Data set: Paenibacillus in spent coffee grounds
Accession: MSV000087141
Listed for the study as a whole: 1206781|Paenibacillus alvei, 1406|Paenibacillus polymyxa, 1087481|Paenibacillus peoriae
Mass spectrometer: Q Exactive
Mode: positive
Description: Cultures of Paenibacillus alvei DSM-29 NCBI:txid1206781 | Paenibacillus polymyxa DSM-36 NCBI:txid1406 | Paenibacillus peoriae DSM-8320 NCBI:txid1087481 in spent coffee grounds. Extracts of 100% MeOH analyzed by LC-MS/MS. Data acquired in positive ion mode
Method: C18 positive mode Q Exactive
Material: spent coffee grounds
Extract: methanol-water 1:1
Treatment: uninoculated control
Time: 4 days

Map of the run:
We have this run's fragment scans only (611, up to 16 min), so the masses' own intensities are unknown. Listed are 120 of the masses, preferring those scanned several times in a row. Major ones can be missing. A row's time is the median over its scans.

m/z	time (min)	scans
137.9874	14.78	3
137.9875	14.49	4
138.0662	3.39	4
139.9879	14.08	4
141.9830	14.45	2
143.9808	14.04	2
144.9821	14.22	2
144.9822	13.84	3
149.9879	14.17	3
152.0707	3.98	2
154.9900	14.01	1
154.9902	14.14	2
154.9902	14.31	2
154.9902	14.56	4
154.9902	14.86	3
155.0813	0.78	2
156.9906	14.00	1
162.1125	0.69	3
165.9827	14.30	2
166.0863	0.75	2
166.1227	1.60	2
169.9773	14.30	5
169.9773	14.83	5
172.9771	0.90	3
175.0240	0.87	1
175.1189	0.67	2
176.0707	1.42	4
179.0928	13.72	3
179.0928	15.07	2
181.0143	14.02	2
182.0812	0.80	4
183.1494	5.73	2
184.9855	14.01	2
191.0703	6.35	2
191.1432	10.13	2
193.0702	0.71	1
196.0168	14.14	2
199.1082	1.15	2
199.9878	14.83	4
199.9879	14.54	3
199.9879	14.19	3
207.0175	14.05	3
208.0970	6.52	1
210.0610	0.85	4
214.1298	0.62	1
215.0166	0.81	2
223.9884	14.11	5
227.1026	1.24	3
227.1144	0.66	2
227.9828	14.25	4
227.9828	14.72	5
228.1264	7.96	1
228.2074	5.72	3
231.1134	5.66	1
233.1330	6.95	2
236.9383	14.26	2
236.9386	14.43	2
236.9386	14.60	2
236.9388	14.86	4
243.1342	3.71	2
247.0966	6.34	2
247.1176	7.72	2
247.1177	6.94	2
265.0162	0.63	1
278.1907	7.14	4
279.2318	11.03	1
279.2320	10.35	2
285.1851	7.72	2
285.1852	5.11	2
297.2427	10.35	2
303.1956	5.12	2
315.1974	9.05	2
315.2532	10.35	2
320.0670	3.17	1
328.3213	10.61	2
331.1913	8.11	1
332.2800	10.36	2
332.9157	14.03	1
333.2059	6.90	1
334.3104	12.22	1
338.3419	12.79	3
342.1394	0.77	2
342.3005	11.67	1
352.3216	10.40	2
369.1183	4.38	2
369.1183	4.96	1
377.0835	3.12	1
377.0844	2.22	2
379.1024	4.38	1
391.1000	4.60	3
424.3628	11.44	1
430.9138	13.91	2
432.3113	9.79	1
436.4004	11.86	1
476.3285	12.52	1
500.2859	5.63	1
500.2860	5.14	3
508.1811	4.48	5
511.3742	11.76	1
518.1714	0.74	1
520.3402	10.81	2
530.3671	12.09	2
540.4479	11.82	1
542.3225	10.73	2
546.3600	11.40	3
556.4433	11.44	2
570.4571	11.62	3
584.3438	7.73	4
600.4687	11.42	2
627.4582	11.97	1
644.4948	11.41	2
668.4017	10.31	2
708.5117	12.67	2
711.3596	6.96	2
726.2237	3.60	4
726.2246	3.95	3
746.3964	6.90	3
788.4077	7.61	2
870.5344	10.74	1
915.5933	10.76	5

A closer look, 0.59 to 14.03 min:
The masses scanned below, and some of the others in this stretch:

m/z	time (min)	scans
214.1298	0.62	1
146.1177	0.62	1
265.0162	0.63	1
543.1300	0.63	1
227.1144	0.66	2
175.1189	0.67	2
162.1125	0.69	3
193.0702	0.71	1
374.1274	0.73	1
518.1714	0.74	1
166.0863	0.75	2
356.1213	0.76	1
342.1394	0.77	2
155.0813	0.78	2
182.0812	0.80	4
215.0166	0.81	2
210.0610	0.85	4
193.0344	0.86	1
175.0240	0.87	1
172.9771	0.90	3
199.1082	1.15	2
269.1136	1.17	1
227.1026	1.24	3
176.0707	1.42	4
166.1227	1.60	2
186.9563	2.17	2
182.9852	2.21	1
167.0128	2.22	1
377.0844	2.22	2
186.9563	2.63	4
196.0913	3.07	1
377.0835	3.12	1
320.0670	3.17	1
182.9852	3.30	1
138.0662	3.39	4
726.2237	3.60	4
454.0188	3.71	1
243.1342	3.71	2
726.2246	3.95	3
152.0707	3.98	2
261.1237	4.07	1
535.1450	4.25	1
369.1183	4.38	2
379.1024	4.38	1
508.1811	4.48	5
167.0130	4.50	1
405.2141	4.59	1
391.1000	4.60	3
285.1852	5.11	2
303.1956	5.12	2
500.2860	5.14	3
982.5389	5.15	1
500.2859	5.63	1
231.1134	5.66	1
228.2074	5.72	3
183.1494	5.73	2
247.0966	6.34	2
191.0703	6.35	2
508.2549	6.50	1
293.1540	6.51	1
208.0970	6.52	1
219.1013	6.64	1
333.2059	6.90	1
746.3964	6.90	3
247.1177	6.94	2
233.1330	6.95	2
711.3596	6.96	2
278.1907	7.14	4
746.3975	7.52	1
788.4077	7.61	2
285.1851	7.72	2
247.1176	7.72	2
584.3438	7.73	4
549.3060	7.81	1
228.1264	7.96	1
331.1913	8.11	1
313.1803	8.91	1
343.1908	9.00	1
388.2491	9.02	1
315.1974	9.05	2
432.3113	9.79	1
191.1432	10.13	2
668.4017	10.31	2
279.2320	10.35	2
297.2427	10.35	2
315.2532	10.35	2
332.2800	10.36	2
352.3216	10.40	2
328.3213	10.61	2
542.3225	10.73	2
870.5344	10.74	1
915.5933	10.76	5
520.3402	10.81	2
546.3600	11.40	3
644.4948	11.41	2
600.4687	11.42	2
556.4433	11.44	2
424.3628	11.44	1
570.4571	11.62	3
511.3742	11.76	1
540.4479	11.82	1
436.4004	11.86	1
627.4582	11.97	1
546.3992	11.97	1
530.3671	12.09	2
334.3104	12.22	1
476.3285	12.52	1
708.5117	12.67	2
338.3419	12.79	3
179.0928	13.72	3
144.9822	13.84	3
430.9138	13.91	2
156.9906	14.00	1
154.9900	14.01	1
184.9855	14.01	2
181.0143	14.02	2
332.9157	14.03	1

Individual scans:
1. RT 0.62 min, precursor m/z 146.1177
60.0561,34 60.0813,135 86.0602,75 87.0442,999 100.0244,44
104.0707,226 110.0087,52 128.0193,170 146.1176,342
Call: Ion formula C7H16NO2+; adduct and structure open. A better scan would help confirm this. (p = 0.98).
Peak assignments: 60.0813: C3H10N+ loss of C4H6O2 | 86.0602: C4H8NO+ loss of C3H8O | 87.0442: C4H7O2+ loss of C3H9N | 104.0707: C4H10NO2+ loss of C3H6 | 146.1176: C7H16NO2+ precursor

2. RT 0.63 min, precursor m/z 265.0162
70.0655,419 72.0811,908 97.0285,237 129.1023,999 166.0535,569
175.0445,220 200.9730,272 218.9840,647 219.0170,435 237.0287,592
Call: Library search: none. No formula scored well. Low-mass fragments fit 97.0285 C5H5O2+.

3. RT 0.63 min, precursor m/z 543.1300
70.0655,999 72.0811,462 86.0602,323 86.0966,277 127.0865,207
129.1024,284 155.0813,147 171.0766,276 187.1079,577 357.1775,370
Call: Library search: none. Tentative formulas, best first: C18H27N2O17+, score 0.30. Low-mass fragments fit 171.0766 C7H11N2O3+, 155.0813 C7H11N2O2+, 129.1024 C6H13N2O+, 127.0865 C6H11N2O+, 86.0966 C5H12N+, 86.0602 C4H8NO+, 72.0811 C4H10N+, 70.0655 C4H8N+. Possible markers: 86.0966 (leucine or isoleucine immonium), 70.0655 (proline immonium).

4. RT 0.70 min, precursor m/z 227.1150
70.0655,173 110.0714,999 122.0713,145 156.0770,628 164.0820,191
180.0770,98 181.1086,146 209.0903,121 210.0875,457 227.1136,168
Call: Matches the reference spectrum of Carnosine. Formula C9H14N4O3, ion [M+H]+, structure NCCC(=O)NC(Cc1c[nH]cn1)C(=O)O. A positional isomer or stereoisomer could give the same spectrum.
Peak assignments: 110.0714: C5H8N3+ histidine immonium | 122.0713: C6H8N3+ loss of C3H7NO3 | 156.0770: C6H10N3O2+ loss of C3H5NO | 164.0820: C8H10N3O+ loss of CH5NO2 | 180.0770: C8H10N3O2+ loss of CH5NO | 181.1086: C8H13N4O+ loss of CH2O2 | 210.0875: C9H12N3O3+ loss of NH3 | 227.1136: C9H15N4O3+ precursor

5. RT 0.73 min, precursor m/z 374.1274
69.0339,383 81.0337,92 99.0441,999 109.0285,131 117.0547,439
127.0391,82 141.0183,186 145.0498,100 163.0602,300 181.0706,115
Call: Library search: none. Tentative formulas, best first: C16H24NO7S+, score 0.78. Under C16H24NO7S+: peaks explained: 181.0706 C6H13O6+, 163.0602 C6H11O5+, 145.0498 C6H9O4+, 141.0183 C6H5O4+, 127.0391 C6H7O3+, 117.0547 C5H9O3+, 109.0285 C6H5O2+, 99.0441 C5H7O2+, 81.0337 C5H5O+, 69.0339 C4H5O+.

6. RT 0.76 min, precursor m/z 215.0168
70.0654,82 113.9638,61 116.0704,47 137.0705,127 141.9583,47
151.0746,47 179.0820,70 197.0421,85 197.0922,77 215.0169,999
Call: Reads as inorganic or metal-containing ion. A better scan would help confirm this. (p = 0.78)

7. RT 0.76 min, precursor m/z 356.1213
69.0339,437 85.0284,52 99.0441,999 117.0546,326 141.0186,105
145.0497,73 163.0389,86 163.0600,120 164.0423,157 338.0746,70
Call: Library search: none. No formula scored well. Low-mass fragments fit 145.0497 C6H9O4+, 141.0186 C6H5O4+, 117.0546 C5H9O3+, 99.0441 C5H7O2+, 85.0284 C4H5O2+, 69.0339 C4H5O+.

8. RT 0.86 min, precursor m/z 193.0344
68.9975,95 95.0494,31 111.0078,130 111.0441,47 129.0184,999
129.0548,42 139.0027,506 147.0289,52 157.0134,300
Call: [M+H]+ of Citric acid (C6H8O7); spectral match. O=C(O)CC(O)(CC(=O)O)C(=O)O. Belongs to Carboxylic acids and derivatives.
Peak assignments: 68.9975: C3HO2+ loss of C3H8O5 | 111.0078: C5H3O3+ | 129.0184: C5H5O4+ loss of CH2O2 + H2O | 147.0289: C5H7O5+ loss of CH2O2 | 157.0134: C6H5O5+ loss of 2 H2O

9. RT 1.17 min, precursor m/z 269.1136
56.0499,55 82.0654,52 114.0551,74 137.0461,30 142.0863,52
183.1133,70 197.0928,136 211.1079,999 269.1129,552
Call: Likely formula C12H16N2O5 ([M+H]+, ion C12H17N2O5+). (p = 0.90).
Peak assignments: 56.0499: C3H6N+ | 82.0654: C5H8N+ loss of C7H9NO5 | 114.0551: C5H8NO2+ loss of C7H9NO3 | 142.0863: C7H12NO2+ loss of C5H5NO3 | 183.1133: C9H15N2O2+ loss of C3H2O3 | 197.0928: C9H13N2O3+ loss of C3H4O2 | 211.1079: C10H15N2O3+ loss of C2H2O2 | 269.1129: C12H17N2O5+ precursor

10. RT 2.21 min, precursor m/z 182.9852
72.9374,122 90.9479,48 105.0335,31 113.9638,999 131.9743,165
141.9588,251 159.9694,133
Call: Reads as inorganic or metal-containing ion. (p = 0.80)

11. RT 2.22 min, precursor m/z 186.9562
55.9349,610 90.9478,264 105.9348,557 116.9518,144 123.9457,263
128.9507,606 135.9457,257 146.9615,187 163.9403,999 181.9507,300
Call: Reads as inorganic or metal-containing ion. (p = 0.80)

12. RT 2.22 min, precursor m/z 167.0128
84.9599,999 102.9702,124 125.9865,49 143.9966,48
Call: Reads as inorganic or metal-containing ion. (p = 0.80)

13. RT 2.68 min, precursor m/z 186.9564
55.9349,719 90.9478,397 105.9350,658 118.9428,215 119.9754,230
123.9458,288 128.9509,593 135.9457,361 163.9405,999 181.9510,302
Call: Reads as inorganic or metal-containing ion. (p = 0.80)

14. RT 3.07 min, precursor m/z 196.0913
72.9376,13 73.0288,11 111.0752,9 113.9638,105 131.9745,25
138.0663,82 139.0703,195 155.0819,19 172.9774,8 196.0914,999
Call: Likely iron adduct ion: FeC10H20+. (p = 0.54)

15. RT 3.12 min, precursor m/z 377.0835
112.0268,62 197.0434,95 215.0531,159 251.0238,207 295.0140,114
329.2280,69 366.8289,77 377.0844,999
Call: Ion formula C16H18NaO9+; adduct and structure open. A better scan would help confirm this.

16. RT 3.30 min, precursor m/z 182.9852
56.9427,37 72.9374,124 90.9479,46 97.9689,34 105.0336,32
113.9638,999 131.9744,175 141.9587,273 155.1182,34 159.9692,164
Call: Reads as inorganic or metal-containing ion. (p = 0.80)

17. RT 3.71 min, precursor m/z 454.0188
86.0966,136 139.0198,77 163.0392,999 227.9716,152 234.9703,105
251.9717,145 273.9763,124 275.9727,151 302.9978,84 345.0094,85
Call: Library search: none. Tentative formulas, best first: C16H12N3O11S+, score 0.49. Low-mass fragments fit 86.0966 C5H12N+.

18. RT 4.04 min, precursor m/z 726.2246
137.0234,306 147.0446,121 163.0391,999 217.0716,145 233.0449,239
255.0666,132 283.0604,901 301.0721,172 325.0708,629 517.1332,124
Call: Tentative composition C32H40NO18+. (p = 0.62).
Peak assignments: 137.0234: C7H5O3+ | 147.0446: C9H7O2+ | 163.0391: C9H7O3+ | 217.0716: C9H13O6+ | 233.0449: C12H9O5+ | 283.0604: C16H11O5+ | 325.0708: C18H13O6+ | 517.1332: C25H25O12+

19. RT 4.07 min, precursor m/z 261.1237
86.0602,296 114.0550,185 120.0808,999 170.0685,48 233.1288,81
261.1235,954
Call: [M+H]+ of C14H16N2O3, probably cyclo(Phe-4-Hyp), O=C1C(Cc2ccccc2)N=C(O)C2CC(O)CN12. (p = 0.73). Likely class: Carboxylic acids and derivatives.
Candidates for C14H16N2O3 [M+H]+, with the chance of each: cyclo(Phe-4-Hyp), O=C1C(Cc2ccccc2)N=C(O)C2CC(O)CN12 (0.73) | cyclo(-L-Phe-D-6-Hyp), O=C1C(Cc2ccccc2)N=C(O)C2(O)CCCN12 (0.10) | none of these (0.17)
Peak assignments: 86.0602: C4H8NO+ loss of C10H9NO2 | 114.0550: C5H8NO2+ loss of C9H9NO | 120.0808: C8H10N+ phenylalanine immonium | 233.1288: C13H17N2O2+ loss of CO | 261.1235: C14H17N2O3+ precursor

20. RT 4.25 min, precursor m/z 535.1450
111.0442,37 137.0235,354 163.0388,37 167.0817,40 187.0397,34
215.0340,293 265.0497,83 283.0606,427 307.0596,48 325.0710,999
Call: Tentative composition C25H27O13+. A better scan would help confirm this. (p = 0.72).
Peak assignments: 137.0235: C7H5O3+ | 215.0340: C12H7O4+ | 265.0497: C16H9O4+ | 283.0606: C16H11O5+ | 307.0596: C18H11O5+ | 325.0710: C18H13O6+

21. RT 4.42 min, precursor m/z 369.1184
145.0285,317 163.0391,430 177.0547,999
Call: Tentatively 3-O-Feruloylquinic acid, COc1cc(C=CC(=O)OC2CC(O)(C(=O)O)CC(O)C2O)ccc1O (C17H20O9, [M+H]+). (p = 0.69). Likely class: Organooxygen compounds.
Candidates for C17H20O9 [M+H]+, with the chance of each: 3-O-Feruloylquinic acid, COc1cc(C=CC(=O)OC2CC(O)(C(=O)O)CC(O)C2O)ccc1O (0.69) | COc1ccc(C=CC(=O)OC2CC(O)(C(=O)O)CC(O)C2O)cc1O (0.08) | 4-Feruloylquinic acid, COc1cc(C=CC(=O)OC2C(O)CC(O)(C(=O)O)CC2O)ccc1O (0.04) | none of these (0.19)
Peak assignments: 145.0285: C9H5O2+ | 163.0391: C9H7O3+ | 177.0547: C10H9O3+ loss of C7H12O6

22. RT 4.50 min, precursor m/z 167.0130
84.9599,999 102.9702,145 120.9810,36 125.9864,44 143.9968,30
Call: Reads as inorganic or metal-containing ion. (p = 0.80)

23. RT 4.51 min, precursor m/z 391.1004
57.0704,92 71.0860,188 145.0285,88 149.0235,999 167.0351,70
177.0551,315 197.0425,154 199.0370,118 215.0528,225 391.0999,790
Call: Tentatively 3-O-Feruloylquinic acid, COc1cc(C=CC(=O)OC2CC(O)(C(=O)O)CC(O)C2O)ccc1O (C17H20O9, [M+Na]+). (p = 0.70). Likely class: Organooxygen compounds.
Candidates for C17H20O9 [M+Na]+, with the chance of each: 3-O-Feruloylquinic acid, COc1cc(C=CC(=O)OC2CC(O)(C(=O)O)CC(O)C2O)ccc1O (0.70) | 4-Feruloylquinic acid, COc1cc(C=CC(=O)OC2C(O)CC(O)(C(=O)O)CC2O)ccc1O (0.12) | COc1ccc(C=CC(=O)OC2C(O)CC(O)(C(=O)O)CC2O)cc1O (0.03) | none of these (0.15)
Peak assignments: 57.0704: C4H9+ | 71.0860: C5H11+ | 145.0285: C9H5O2+ | 149.0235: C8H5O3+ | 177.0551: C10H9O3+ | 197.0425: C7H10NaO5+ loss of C10H10O4 | 199.0370: C10H8NaO3+ loss of C7H12O6 | 215.0528: C7H12NaO6+ loss of C10H8O3 | 391.0999: C17H20NaO9+ precursor

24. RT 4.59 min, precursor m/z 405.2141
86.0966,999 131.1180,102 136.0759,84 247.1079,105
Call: Likely formula C20H28N4O5 ([M+H]+, ion C20H29N4O5+). (p = 0.78).
Peak assignments: 86.0966: C5H12N+ | 131.1180: C6H15N2O+ | 136.0759: C8H10NO+ | 247.1079: C13H15N2O3+ loss of C7H14N2O2

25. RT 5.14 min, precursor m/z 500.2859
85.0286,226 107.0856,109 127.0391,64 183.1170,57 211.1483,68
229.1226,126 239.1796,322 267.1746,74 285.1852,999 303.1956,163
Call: Likely formula C25H38O9 ([M+NH4]+, ion C25H42NO9+). Much of the strong signal is not assigned to this ion.

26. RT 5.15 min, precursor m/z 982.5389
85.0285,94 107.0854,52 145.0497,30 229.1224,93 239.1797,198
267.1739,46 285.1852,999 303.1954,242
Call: Comes out with scan 25, and together they fit one molecule, C25H38O9, as [M+NH4]+ there and [2M+NH4]+ here. Without that clue: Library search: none. No formula scored well. Low-mass fragments fit 107.0854 C8H11+, 85.0285 C4H5O2+.

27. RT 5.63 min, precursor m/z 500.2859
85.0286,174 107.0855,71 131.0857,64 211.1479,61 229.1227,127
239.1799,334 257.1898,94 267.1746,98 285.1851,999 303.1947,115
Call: Likely formula C25H38O9 ([M+NH4]+, ion C25H42NO9+). Much of the strong signal is not assigned to this ion.

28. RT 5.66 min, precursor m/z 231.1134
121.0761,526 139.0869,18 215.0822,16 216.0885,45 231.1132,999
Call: Likely formula C13H14N2O2 ([M+H]+, ion C13H15N2O2+). (p = 0.87).
Peak assignments: 121.0761: C7H9N2+ loss of C6H6O2 | 231.1132: C13H15N2O2+ precursor

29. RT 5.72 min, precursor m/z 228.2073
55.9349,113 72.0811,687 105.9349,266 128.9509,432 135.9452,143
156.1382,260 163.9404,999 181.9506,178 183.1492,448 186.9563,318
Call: Tentative composition C12H26N3O+. The call may need more than this one scan. Much of the strong signal is not assigned to this ion.

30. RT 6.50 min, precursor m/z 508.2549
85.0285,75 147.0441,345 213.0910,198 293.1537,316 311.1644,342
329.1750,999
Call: Likely formula C26H34O9 ([M+NH4]+, ion C26H38NO9+). (p = 0.76).
Peak assignments: 85.0285: C4H5O2+ | 147.0441: C9H7O2+ | 213.0910: C14H13O2+ | 311.1644: C20H23O3+ loss of C6H15NO6 | 329.1750: C20H25O4+ loss of C6H13NO5

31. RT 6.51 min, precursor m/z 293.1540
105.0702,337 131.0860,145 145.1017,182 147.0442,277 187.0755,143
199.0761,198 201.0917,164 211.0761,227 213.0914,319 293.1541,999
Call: Tentative composition C20H21O2+. (p = 0.89).
Peak assignments: 105.0702: C8H9+ loss of C12H12O2 | 131.0860: C10H11+ loss of C10H10O2 | 145.1017: C11H13+ loss of C9H8O2 | 147.0442: C9H7O2+ loss of C11H14 | 187.0755: C12H11O2+ loss of C8H10 | 199.0761: C13H11O2+ loss of C7H10 | 201.0917: C13H13O2+ loss of C7H8 | 211.0761: C14H11O2+ loss of C6H10 | 213.0914: C14H13O2+ loss of C6H8 | 293.1541: C20H21O2+ precursor

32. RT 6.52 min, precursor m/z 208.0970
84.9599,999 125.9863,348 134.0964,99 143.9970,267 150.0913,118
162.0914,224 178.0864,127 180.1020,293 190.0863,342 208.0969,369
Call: Ion formula C11H14NO3+; adduct and structure open. Much of the strong signal is not assigned to this ion.

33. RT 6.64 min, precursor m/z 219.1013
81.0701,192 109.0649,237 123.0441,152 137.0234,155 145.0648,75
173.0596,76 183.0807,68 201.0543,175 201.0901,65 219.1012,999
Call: Tentative composition C13H15O3+. (p = 0.69).
Peak assignments: 81.0701: C6H9+ loss of C7H6O3 | 109.0649: C7H9O+ loss of C6H6O2 | 123.0441: C7H7O2+ loss of C6H8O | 137.0234: C7H5O3+ loss of C6H10 | 145.0648: C10H9O+ loss of C3H6O2 | 173.0596: C11H9O2+ loss of C2H6O | 183.0807: C13H11O+ loss of 2 H2O | 219.1012: C13H15O3+ precursor

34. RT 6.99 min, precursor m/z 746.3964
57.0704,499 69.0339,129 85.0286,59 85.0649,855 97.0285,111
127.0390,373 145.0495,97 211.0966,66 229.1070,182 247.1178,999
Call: Likely formula C36H56O15 ([M+NH4]+, ion C36H60NO15+). (p = 1.00).
Candidates for C36H56O15 [M+NH4]+, with the chance of each: C=C1C2CCC3C4(C)CC(OC5OC(CO)C(O)C(OC6OC(CO)C(O)C(O)C6O)C5OC(=O)CC(C)C)CC(C(=O)O)C4CCC3(C2)C1O (0.17) | C=C1C2CCC3C4(C)CC(OC5OC(CO)C(OC6OC(CO)C(O)C(O)C6O)C(O)C5OC(=O)CC(C)C)CC(C(=O)O)C4CCC3(C2)C1O (0.10) | none of these (0.73)
Peak assignments: 57.0704: C4H9+ | 69.0339: C4H5O+ | 85.0286: C4H5O2+ | 85.0649: C5H9O+ | 97.0285: C5H5O2+ | 127.0390: C6H7O3+ | 145.0495: C6H9O4+ | 211.0966: C11H15O4+ | 229.1070: C11H17O5+ | 247.1178: C11H19O6+

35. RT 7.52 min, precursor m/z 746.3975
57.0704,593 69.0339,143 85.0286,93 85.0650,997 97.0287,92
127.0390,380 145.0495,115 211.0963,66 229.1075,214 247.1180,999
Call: Likely formula C36H56O15 ([M+NH4]+, ion C36H60NO15+). (p = 1.00). Likely class: Prenol lipids.
Candidates for C36H56O15 [M+NH4]+, with the chance of each: C=C1C2CCC3C4(C)CC(OC5OC(CO)C(O)C(OC6OC(CO)C(O)C(O)C6O)C5OC(=O)CC(C)C)CC(C(=O)O)C4CCC3(C2)C1O (0.17) | C=C1C2CCC3C4(C)CC(OC5OC(CO)C(OC6OC(CO)C(O)C(O)C6O)C(O)C5OC(=O)CC(C)C)CC(C(=O)O)C4CCC3(C2)C1O (0.10) | none of these (0.73)
Peak assignments: 57.0704: C4H9+ | 69.0339: C4H5O+ | 85.0286: C4H5O2+ | 85.0650: C5H9O+ | 97.0287: C5H5O2+ | 127.0390: C6H7O3+ | 145.0495: C6H9O4+ | 211.0963: C11H15O4+ | 229.1075: C11H17O5+ | 247.1180: C11H19O6+

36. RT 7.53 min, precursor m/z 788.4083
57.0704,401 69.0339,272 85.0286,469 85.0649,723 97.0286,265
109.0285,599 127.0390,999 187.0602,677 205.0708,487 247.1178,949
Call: Tentative composition C38H62NO16+. (p = 0.72). Likely class: Prenol lipids.
Peak assignments: 57.0704: C4H9+ | 69.0339: C4H5O+ | 85.0286: C4H5O2+ | 85.0649: C5H9O+ | 97.0286: C5H5O2+ | 109.0285: C6H5O2+ | 127.0390: C6H7O3+ | 187.0602: C8H11O5+ | 205.0708: C8H13O6+ | 247.1178: C11H19O6+

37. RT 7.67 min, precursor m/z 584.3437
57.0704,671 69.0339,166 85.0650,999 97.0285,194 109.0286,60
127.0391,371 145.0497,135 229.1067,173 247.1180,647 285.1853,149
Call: Tentatively C=C1C2CCC3C4(C)CC(OC5OC(COC(=O)CC(C)C)C(O)C(O)C5O)CC(C(=O)O)C4CCC3(C2)C1O or a related isomer (C30H46O10, [M+NH4]+). (p = 0.51). Likely class: Prenol lipids.
Candidates for C30H46O10 [M+NH4]+, with the chance of each: C=C1C2CCC3C4(C)CC(OC5OC(COC(=O)CC(C)C)C(O)C(O)C5O)CC(C(=O)O)C4CCC3(C2)C1O (0.31) | C=C1C2CCC3C4(C)CC(OC5OC(CO)C(O)C(O)C5OC(=O)CC(C)C)CC(C(=O)O)C4CCC3(C2)C1O (0.30) | none of these (0.39)
Peak assignments: 57.0704: C4H9+ | 69.0339: C4H5O+ | 85.0650: C5H9O+ | 97.0285: C5H5O2+ | 109.0286: C6H5O2+ | 127.0391: C6H7O3+ | 145.0497: C6H9O4+ | 229.1067: C11H17O5+ | 247.1180: C11H19O6+ | 285.1853: C19H25O2+

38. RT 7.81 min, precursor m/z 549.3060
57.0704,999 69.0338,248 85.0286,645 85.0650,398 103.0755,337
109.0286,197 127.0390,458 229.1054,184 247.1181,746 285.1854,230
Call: Comes out with scan 37, and together they fit one molecule, C30H46O10, as [M+NH4]+ there and [M+H-H2O]+ here. The ion is then C30H45O9+.
Peak assignments: 57.0704: C4H9+ | 69.0338: C4H5O+ | 85.0286: C4H5O2+ | 85.0650: C5H9O+ | 103.0755: C5H11O2+ | 109.0286: C6H5O2+ | 127.0390: C6H7O3+ | 247.1181: C11H19O6+ | 285.1854: C19H25O2+

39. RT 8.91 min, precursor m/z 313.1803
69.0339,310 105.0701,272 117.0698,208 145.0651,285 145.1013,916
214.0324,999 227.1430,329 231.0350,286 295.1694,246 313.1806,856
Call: Ion formula C20H25O3+; adduct and structure open. (p = 1.00).
Candidates for C20H24O3 [M+H]+, with the chance of each: C#CC1(O)CCC2C3CC(=O)C4=CC(=O)CCC4C3CCC21C (0.18) | C=C1CC2C3CCC(=O)C3(C)CCC2C2(C)C1=CC(=O)C1OC12 (0.05) | CC12CCC3C(C=CC4=CC(=O)C5COCC43C5)C1CCC2=O (0.04) | none of these (0.73)
Peak assignments: 69.0339: C4H5O+ | 105.0701: C8H9+ | 117.0698: C9H9+ loss of C11H16O3 | 145.0651: C10H9O+ loss of C10H16O2 | 145.1013: C11H13+ loss of C9H12O3 | 227.1430: C16H19O+ loss of C4H6O2 | 295.1694: C20H23O2+ loss of H2O | 313.1806: C20H25O3+ precursor

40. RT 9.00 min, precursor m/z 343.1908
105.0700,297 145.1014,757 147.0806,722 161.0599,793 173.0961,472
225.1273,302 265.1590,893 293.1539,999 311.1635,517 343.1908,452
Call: Tentative composition C21H27O4+. (p = 0.88).
Peak assignments: 105.0700: C8H9+ | 145.1014: C11H13+ loss of C10H14O4 | 147.0806: C10H11O+ loss of C11H16O3 | 161.0599: C10H9O2+ loss of C11H18O2 | 173.0961: C12H13O+ loss of C9H14O3 | 225.1273: C16H17O+ loss of C5H10O3 | 265.1590: C19H21O+ loss of C2H6O3 | 293.1539: C20H21O2+ | 311.1635: C20H23O3+ loss of CH4O | 343.1908: C21H27O4+ precursor

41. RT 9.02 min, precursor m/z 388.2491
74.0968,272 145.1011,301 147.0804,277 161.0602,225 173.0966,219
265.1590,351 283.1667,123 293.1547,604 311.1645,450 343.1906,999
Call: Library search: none. Tentative formulas, best first: C23H34NO4+, score 0.57. Under C23H34NO4+: assigned product ions: 343.1906 C21H27O4+, 311.1645 C20H23O3+, 293.1547 C20H21O2+, 173.0966 C12H13O+, 161.0602 C10H9O2+, 147.0804 C10H11O+, 145.1011 C11H13+, 74.0968 C4H12N+. Losses from the precursor: C2H7N to 343.1906.

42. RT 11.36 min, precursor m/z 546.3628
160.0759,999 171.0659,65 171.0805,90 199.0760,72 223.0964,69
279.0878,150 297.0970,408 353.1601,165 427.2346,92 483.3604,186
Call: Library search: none. No formula scored well.

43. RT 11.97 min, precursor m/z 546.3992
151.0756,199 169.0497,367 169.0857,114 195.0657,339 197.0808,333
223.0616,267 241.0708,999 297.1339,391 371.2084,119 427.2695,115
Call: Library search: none. No formula scored well. Low-mass fragments fit 169.0497 C8H9O4+, 151.0756 C9H11O2+.

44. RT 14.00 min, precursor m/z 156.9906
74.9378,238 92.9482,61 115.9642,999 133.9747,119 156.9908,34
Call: Reads as inorganic or metal-containing ion. (p = 0.80)

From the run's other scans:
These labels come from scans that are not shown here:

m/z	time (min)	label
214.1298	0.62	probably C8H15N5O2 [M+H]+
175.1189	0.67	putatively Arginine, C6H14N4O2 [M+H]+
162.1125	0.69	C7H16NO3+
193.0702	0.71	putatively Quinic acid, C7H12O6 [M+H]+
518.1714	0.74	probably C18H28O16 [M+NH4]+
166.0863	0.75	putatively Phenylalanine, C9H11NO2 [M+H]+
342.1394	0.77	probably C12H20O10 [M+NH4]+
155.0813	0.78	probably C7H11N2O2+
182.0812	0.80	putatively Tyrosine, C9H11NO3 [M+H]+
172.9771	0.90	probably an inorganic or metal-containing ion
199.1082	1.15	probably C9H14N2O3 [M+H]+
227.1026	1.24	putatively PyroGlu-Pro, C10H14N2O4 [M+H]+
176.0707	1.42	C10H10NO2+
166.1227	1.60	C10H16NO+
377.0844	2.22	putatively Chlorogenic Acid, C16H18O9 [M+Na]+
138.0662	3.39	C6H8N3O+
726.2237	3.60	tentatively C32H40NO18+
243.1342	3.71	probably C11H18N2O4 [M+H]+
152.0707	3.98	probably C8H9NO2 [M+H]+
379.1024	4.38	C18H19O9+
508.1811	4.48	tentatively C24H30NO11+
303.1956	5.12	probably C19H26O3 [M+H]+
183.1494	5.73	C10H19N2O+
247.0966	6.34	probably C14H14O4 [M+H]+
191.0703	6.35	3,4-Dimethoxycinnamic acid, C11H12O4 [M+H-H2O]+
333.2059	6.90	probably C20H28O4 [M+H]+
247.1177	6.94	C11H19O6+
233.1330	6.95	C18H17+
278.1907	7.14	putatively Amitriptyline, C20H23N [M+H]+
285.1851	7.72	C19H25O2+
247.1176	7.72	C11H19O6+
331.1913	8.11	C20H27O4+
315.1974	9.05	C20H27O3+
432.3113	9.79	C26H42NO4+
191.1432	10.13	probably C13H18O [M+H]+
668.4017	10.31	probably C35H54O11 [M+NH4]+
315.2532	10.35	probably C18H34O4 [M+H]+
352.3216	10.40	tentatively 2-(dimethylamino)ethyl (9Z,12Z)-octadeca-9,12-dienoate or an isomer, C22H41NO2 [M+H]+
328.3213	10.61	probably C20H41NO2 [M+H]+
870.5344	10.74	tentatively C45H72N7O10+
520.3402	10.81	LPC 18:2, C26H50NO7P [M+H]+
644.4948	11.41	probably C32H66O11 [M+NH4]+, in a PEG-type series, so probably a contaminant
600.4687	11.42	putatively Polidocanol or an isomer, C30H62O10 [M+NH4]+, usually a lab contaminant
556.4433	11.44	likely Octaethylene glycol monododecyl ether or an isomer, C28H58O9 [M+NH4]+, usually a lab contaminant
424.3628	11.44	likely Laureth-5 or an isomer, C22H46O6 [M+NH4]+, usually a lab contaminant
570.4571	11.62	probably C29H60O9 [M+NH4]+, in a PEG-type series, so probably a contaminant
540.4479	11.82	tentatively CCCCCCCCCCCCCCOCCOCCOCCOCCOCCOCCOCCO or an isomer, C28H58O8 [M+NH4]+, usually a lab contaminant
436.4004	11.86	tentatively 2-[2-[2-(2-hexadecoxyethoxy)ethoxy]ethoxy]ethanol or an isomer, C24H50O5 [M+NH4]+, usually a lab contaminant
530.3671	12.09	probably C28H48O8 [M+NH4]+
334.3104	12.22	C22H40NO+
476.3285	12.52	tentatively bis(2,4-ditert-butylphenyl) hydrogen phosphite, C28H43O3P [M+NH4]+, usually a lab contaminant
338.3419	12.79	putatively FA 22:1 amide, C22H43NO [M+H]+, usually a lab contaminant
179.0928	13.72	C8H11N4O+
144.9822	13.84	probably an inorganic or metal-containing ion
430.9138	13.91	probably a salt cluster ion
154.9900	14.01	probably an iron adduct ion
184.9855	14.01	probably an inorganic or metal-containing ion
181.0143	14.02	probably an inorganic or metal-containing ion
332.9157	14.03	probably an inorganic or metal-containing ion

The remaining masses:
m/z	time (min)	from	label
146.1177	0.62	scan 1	probably C7H16NO2+
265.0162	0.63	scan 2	unknown
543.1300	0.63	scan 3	unknown
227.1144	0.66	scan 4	putatively Carnosine, C9H14N4O3 [M+H]+
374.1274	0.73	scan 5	unknown
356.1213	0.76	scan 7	unknown
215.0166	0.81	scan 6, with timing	probably [M+Na]+ of the molecule that gives 193.0344 (putatively Citric acid)
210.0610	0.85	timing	probably [M+NH4]+ of the molecule that gives 193.0344 (putatively Citric acid)
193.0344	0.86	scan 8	putatively Citric acid, C6H8O7 [M+H]+
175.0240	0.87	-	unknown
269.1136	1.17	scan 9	probably C12H16N2O5 [M+H]+
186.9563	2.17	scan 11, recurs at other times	probably an inorganic or metal-containing ion (perhaps background, or a peak's tail)
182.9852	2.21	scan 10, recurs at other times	probably an inorganic or metal-containing ion (perhaps background, or a peak's tail)
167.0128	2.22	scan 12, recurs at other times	probably an inorganic or metal-containing ion (perhaps background, or a peak's tail)
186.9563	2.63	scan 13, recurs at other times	probably an inorganic or metal-containing ion (perhaps background, or a peak's tail)
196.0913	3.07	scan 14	probably an iron adduct ion
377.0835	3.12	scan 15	probably C16H18NaO9+
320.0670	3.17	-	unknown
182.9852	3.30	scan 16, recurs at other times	probably an inorganic or metal-containing ion (perhaps background, or a peak's tail)
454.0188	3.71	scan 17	unknown
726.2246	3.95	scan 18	tentatively C32H40NO18+
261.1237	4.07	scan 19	likely cyclo(Phe-4-Hyp), C14H16N2O3 [M+H]+
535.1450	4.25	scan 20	tentatively C25H27O13+
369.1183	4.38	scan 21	tentatively 3-O-Feruloylquinic acid, C17H20O9 [M+H]+
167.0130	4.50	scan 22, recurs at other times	probably an inorganic or metal-containing ion (perhaps background, or a peak's tail)
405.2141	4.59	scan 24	probably C20H28N4O5 [M+H]+
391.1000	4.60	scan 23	tentatively 3-O-Feruloylquinic acid, C17H20O9 [M+Na]+
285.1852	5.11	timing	probably [M+H-H2O]+ of the molecule that gives 303.1956 (C19H26O3)
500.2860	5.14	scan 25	probably C25H38O9 [M+NH4]+ (the spectrum may be mixed)
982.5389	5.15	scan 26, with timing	probably [2M+NH4]+ of the molecule that gives 500.2860 (C25H38O9)
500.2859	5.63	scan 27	probably C25H38O9 [M+NH4]+ (the spectrum may be mixed)
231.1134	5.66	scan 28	probably C13H14N2O2 [M+H]+
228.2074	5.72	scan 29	tentatively C12H26N3O+ (the spectrum may be mixed)
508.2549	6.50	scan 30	probably C26H34O9 [M+NH4]+
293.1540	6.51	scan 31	tentatively C20H21O2+
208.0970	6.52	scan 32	probably C11H14NO3+ (the spectrum may be mixed)
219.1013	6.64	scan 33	tentatively C13H15O3+
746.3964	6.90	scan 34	probably C36H56O15 [M+NH4]+
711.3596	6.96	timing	probably [M+H-H2O]+ of the molecule that gives 746.3964 (C36H56O15)
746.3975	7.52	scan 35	probably C36H56O15 [M+NH4]+
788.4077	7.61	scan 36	tentatively C38H62NO16+
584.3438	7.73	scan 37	tentatively C=C1C2CCC3C4(C)CC(OC5OC(COC(=O)CC(C)C)C(O)C(O)C5O)CC(C(=O)O)C4CCC3(C2)C1O or an isomer, C30H46O10 [M+NH4]+
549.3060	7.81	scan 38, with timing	probably [M+H-H2O]+ of the molecule that gives 584.3438 (C30H46O10)
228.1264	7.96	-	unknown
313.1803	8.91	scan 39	C20H25O3+
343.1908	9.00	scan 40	tentatively C21H27O4+
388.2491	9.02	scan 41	unknown
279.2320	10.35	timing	probably [M+H-2H2O]+ of the molecule that gives 315.2532 (C18H34O4)
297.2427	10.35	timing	probably [M+H-H2O]+ of the molecule that gives 315.2532 (C18H34O4)
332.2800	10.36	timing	probably [M+NH4]+ of the molecule that gives 315.2532 (C18H34O4)
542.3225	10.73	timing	probably [M+Na]+ of the molecule that gives 520.3402 (LPC 18:2)
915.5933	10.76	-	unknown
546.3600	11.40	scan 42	unknown
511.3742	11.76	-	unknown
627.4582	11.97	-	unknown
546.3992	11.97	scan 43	unknown
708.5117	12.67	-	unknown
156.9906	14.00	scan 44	probably an inorganic or metal-containing ion

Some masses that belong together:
- At 0.86 min, 3 masses probably come from one molecule, putatively Citric acid (C6H8O7): 193.0344 [M+H]+, 215.0166 [M+Na]+ and 210.0610 [M+NH4]+.
- At 5.12 min, 2 masses probably come from one molecule, C19H26O3: 303.1956 [M+H]+ and 285.1852 [M+H-H2O]+.
- At 5.14 min, 2 masses probably come from one molecule, C25H38O9: 500.2860 [M+NH4]+ and 982.5389 [2M+NH4]+.
- At 6.90 min, 2 masses probably come from one molecule, C36H56O15: 746.3964 [M+NH4]+ and 711.3596 [M+H-H2O]+.
- At 7.73 min, 2 masses probably come from one molecule, tentatively C=C1C2CCC3C4(C)CC(OC5OC(COC(=O)CC(C)C)C(O)C(O)C5O)CC(C(=O)O)C4CCC3(C2)C1O or an isomer (C30H46O10): 584.3438 [M+NH4]+ and 549.3060 [M+H-H2O]+.
- At 10.35 min, 4 masses probably come from one molecule, C18H34O4: 315.2532 [M+H]+, 332.2800 [M+NH4]+, 297.2427 [M+H-H2O]+ and 279.2320 [M+H-2H2O]+.
- At 10.81 min, 2 masses probably come from one molecule, LPC 18:2 (C26H50NO7P): 520.3402 [M+H]+ and 542.3225 [M+Na]+.